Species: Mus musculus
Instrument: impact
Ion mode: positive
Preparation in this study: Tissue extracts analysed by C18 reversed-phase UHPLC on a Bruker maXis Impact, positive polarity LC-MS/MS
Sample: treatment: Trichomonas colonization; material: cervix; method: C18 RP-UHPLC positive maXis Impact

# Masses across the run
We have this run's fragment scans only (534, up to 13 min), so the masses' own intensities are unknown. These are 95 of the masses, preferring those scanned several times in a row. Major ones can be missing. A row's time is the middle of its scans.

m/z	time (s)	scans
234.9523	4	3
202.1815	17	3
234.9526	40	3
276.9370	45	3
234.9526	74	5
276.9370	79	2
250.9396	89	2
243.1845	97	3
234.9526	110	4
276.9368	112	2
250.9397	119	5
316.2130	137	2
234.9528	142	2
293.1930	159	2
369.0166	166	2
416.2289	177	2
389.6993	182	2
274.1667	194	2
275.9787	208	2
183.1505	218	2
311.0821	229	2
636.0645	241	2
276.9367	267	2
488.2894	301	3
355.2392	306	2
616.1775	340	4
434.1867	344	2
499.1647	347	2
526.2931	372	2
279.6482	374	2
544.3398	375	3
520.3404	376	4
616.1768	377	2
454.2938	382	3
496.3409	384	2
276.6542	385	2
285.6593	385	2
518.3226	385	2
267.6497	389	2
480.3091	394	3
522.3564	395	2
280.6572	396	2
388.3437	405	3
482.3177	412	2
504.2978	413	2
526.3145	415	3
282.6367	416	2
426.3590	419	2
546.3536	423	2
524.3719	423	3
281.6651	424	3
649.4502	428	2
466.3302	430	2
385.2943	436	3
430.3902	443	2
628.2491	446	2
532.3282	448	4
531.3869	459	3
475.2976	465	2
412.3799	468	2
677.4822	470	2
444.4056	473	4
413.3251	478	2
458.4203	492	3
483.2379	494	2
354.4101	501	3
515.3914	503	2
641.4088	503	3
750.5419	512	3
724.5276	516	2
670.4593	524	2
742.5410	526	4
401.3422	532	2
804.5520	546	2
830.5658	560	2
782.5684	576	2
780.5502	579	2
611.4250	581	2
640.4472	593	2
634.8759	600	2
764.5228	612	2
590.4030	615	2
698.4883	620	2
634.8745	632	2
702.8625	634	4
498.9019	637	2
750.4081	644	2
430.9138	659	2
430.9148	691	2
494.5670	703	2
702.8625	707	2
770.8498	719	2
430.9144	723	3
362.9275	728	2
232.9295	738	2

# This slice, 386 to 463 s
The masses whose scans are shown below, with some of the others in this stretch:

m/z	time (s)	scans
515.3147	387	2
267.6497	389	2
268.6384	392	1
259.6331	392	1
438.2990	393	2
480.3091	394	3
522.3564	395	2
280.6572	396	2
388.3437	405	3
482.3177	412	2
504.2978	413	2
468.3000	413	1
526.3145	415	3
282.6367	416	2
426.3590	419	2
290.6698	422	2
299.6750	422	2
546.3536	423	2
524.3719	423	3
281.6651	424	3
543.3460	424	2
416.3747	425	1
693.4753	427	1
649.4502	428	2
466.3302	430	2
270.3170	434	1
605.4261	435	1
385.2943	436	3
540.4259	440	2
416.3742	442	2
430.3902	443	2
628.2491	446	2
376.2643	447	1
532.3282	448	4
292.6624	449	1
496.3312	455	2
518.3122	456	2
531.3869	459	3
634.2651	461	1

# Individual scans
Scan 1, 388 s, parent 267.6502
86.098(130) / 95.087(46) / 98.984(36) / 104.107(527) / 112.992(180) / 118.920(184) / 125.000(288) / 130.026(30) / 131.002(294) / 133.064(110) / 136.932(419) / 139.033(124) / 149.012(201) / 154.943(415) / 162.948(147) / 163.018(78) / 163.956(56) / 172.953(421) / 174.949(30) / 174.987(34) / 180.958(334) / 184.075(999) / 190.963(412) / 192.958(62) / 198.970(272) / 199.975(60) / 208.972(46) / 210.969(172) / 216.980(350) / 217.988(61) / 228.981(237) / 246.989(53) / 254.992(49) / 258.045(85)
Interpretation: No formula scored well. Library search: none.

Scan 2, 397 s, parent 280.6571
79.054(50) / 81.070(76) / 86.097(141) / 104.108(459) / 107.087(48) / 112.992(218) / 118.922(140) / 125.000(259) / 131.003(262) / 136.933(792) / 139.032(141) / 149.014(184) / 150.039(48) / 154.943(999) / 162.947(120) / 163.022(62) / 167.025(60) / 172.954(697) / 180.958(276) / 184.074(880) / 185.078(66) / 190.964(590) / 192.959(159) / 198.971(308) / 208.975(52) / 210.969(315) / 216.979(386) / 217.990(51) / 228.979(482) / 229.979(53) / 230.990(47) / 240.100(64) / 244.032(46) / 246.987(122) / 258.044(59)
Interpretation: No formula scored well. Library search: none.

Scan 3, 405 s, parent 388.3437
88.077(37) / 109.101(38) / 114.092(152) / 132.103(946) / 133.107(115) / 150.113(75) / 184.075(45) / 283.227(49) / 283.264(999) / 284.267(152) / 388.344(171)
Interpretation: Likely 2-[bis(2-hydroxyethyl)amino]ethyl hexadecanoate, CCCCCCCCCCCCCCCC(=O)OCCN(CCO)CCO or a close isomer (C22H45NO4, [M+H]+). Class: Fatty Acyls.
Peak assignments:
388.344 precursor
283.264 C18H35O2+
150.113 C6H16NO3+
132.103 C6H14NO2+
114.092 C6H12NO+

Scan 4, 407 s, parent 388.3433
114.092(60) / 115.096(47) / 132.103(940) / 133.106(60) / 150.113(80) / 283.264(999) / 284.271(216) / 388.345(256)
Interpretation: Likely 2-[bis(2-hydroxyethyl)amino]ethyl hexadecanoate, CCCCCCCCCCCCCCCC(=O)OCCN(CCO)CCO or a close isomer (C22H45NO4, [M+H]+). Class: Fatty Acyls.
Peak assignments:
388.345 precursor
283.264 C18H35O2+
150.113 C6H16NO3+
132.103 C6H14NO2+
114.092 C6H12NO+

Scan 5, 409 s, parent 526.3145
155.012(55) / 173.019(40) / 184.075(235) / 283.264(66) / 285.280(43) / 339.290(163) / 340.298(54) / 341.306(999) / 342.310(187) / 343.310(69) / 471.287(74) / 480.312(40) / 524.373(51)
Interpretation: A weak lead: LPS 18:0, C24H48NO9P, [M+H]+.
Peak assignments:
480.312 C23H47NO7P+ (loss of CH2O2)
341.306 C21H41O3+
339.290 C21H39O3+
285.280 C18H37O2+
283.264 C18H35O2+
184.075 C5H15NO4P+

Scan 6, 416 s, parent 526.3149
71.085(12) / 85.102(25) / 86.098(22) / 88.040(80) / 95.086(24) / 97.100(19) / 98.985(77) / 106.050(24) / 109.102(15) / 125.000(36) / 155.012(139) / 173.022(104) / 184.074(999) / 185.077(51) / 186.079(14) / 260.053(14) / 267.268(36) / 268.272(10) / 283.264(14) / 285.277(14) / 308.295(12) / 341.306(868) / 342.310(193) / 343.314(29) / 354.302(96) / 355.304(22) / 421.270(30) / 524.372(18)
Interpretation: A weak lead: LPS 18:0, C24H48NO9P, [M+H]+.
Peak assignments:
354.302 C21H40NO3+
341.306 C21H41O3+
184.074 C5H15NO4P+
173.022 C3H10O6P+
155.012 C3H8O5P+
98.985 H4O4P+
88.040 C3H6NO2+

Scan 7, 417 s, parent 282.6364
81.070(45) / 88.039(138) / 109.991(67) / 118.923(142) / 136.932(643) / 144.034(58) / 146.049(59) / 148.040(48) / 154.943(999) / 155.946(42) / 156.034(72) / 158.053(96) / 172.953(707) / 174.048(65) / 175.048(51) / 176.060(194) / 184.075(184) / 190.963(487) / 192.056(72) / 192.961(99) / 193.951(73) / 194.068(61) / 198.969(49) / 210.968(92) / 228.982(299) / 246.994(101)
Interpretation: Likely inorganic or metal-containing ion.

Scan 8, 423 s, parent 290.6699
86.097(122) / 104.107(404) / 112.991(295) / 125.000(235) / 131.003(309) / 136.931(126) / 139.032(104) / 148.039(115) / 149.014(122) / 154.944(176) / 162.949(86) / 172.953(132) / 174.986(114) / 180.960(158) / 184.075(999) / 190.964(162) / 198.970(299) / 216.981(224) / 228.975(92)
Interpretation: Fragments with one fitting formula: 86.097 C5H12N+. No formula scored well. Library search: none.

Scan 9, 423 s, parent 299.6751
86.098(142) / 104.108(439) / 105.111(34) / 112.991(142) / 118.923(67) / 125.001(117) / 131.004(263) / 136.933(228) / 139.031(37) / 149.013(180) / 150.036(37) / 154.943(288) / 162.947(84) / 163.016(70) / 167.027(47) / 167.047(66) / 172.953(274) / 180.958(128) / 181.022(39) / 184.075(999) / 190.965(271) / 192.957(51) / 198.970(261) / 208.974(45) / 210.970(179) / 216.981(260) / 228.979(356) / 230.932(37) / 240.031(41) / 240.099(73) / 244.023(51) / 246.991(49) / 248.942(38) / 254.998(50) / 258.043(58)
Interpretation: Fragments with one fitting formula: 86.098 C5H12N+. No formula scored well. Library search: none.

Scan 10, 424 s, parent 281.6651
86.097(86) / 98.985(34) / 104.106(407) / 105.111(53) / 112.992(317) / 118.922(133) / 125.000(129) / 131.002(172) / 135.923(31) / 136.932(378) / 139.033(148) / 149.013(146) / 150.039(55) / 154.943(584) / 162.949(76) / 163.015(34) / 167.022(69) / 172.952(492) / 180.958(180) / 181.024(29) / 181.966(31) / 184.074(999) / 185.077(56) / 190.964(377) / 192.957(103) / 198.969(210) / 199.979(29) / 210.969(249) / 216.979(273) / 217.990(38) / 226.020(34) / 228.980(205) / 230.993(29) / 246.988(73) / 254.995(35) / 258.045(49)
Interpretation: Likely inorganic or metal-containing ion. This scan alone may not settle the call.

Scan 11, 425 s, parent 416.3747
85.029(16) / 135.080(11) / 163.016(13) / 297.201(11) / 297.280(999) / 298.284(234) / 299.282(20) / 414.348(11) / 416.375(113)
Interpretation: Tentative composition C24H50NO4+.
Peak assignments:
416.375 precursor
297.280 C19H37O2+
Candidates for C24H50NO4 [M]+, with the chance of each:
CCCCCCCCCCCCCCCCC(=O)OCC[N+](C)(CCO)CCO (in silico): 0.11
other: 0.89

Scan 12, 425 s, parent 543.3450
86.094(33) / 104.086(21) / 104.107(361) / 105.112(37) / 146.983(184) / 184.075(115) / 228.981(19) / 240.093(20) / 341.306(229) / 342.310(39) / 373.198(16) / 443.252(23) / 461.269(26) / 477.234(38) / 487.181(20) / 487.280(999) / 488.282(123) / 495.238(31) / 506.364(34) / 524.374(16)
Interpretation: A weak lead: LPS 18:0, C24H48NO9P, [M+NH4]+. This ion alone may not settle the call.
Peak assignments:
487.280 C20H44N2O9P+ (loss of C4H8)
341.306 C21H41O3+
184.075 C5H15NO4P+
104.107 C5H14NO+

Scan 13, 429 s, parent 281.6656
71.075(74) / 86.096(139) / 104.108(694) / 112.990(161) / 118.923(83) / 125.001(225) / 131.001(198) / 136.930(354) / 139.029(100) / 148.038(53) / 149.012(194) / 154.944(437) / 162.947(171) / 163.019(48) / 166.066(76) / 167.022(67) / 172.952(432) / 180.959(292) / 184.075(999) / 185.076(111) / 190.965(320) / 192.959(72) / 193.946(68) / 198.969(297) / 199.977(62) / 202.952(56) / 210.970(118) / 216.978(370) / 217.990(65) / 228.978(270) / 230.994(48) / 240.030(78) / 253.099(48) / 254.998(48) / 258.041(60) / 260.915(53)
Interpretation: No formula scored well. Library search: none.

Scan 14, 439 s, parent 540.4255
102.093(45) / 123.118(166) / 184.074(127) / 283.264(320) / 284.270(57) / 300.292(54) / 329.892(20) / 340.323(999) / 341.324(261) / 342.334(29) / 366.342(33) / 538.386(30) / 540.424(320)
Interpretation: C31H58NO6+; most likely C31H57NO6 as [M+H]+. No structure assigned. Class: Fatty Acyls.
Peak assignments:
540.424 precursor
340.323 C21H42NO2+
300.292 C18H38NO2+
283.264 C18H35O2+
123.118 C9H15+
102.093 C5H12NO+
Candidates for C31H57NO6 [M+H]+, with the chance of each:
CCCCCCCCCCCCCCCC(=O)OCCN1C(C)(C)CC(OC(=O)CCC(=O)O)CC1(C)C (in silico): 0.23
other: 0.77

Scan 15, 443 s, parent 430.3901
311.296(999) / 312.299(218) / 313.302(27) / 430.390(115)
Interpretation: Tentatively bis(2-hydroxyethyl)-methyl-(2-octadecanoyloxyethyl)azanium, CCCCCCCCCCCCCCCCCC(=O)OCC[N+](C)(CCO)CCO or a related isomer (C25H52NO4, [M]+).
Peak assignments:
430.390 precursor
311.296 C20H39O2+

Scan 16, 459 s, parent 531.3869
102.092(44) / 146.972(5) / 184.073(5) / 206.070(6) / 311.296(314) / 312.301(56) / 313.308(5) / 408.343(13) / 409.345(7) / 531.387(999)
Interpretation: Tentative composition C27H56NaO8+. Class: Organooxygen compounds. This ion alone may not settle the call.
Peak assignments:
531.387 precursor
311.296 C20H39O2+

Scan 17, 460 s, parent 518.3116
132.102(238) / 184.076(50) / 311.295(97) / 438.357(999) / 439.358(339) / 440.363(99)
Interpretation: C24H49NNaO7S+; most likely C24H49NO7S as [M+Na]+. No structure assigned.
Peak assignments:
438.357 C24H49NNaO4+ (loss of SO3)
311.295 C20H39O2+
184.076 C12H10NO+
132.102 C6H14NO2+
Candidates for C24H49NO7S [M+Na]+, with the chance of each:
CCCCCCCCCCCCCCCCCC(=O)OCCN(CCO)CCOS(=O)(=O)O (in silico): 0.21
other: 0.79

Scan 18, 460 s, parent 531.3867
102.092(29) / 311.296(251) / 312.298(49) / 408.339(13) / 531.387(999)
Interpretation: Tentative composition C27H56NaO8+. Class: Organooxygen compounds. This ion alone may not settle the call.
Peak assignments:
531.387 precursor
311.296 C20H39O2+

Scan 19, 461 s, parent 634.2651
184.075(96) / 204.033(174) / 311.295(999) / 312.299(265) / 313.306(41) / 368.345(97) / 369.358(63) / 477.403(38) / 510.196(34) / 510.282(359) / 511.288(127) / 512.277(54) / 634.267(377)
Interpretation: Ranked ion formulas (unconfirmed): C30H45NNaO10S+ 0.13. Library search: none.

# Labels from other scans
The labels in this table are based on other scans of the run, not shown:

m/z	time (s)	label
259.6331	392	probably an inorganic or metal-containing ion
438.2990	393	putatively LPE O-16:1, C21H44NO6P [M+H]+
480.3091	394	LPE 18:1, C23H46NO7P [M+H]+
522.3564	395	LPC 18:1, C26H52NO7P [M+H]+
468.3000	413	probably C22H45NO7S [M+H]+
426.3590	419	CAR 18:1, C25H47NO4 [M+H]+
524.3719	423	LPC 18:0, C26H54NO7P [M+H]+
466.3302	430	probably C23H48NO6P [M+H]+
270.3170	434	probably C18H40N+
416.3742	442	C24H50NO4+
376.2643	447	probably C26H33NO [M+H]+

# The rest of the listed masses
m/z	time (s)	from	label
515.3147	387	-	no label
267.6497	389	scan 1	no label
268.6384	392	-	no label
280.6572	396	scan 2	no label
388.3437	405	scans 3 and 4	likely 2-[bis(2-hydroxyethyl)amino]ethyl hexadecanoate or an isomer, C22H45NO4 [M+H]+, usually a lab contaminant
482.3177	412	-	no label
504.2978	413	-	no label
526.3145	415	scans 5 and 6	tentatively LPS 18:0, C24H48NO9P [M+H]+
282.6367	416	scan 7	probably an inorganic or metal-containing ion
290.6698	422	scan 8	no label
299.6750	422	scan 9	no label
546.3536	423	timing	probably [M+Na]+ of the molecule that gives 524.3719 (LPC 18:0)
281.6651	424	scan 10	probably an inorganic or metal-containing ion
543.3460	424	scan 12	tentatively LPS 18:0, C24H48NO9P [M+NH4]+
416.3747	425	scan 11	tentatively C24H50NO4+
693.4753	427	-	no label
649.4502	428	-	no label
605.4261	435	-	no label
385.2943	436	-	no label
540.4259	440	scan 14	probably C31H57NO6 [M+H]+
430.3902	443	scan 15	tentatively bis(2-hydroxyethyl)-methyl-(2-octadecanoyloxyethyl)azanium or an isomer, C25H52NO4 [M]+, usually a lab contaminant
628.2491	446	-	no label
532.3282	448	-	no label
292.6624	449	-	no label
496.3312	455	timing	probably [M+H]+ of the molecule that gives 518.3122 (C24H49NO7S)
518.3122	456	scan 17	probably C24H49NO7S [M+Na]+
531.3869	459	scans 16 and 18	tentatively C27H56NaO8+
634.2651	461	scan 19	no label

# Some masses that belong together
- At 423 s, 2 masses probably come from one molecule, LPC 18:0 (C26H54NO7P): 524.3719 [M+H]+ and 546.3536 [M+Na]+.
- At 456 s, 2 masses probably come from one molecule, C24H49NO7S: 518.3122 [M+Na]+ and 496.3312 [M+H]+.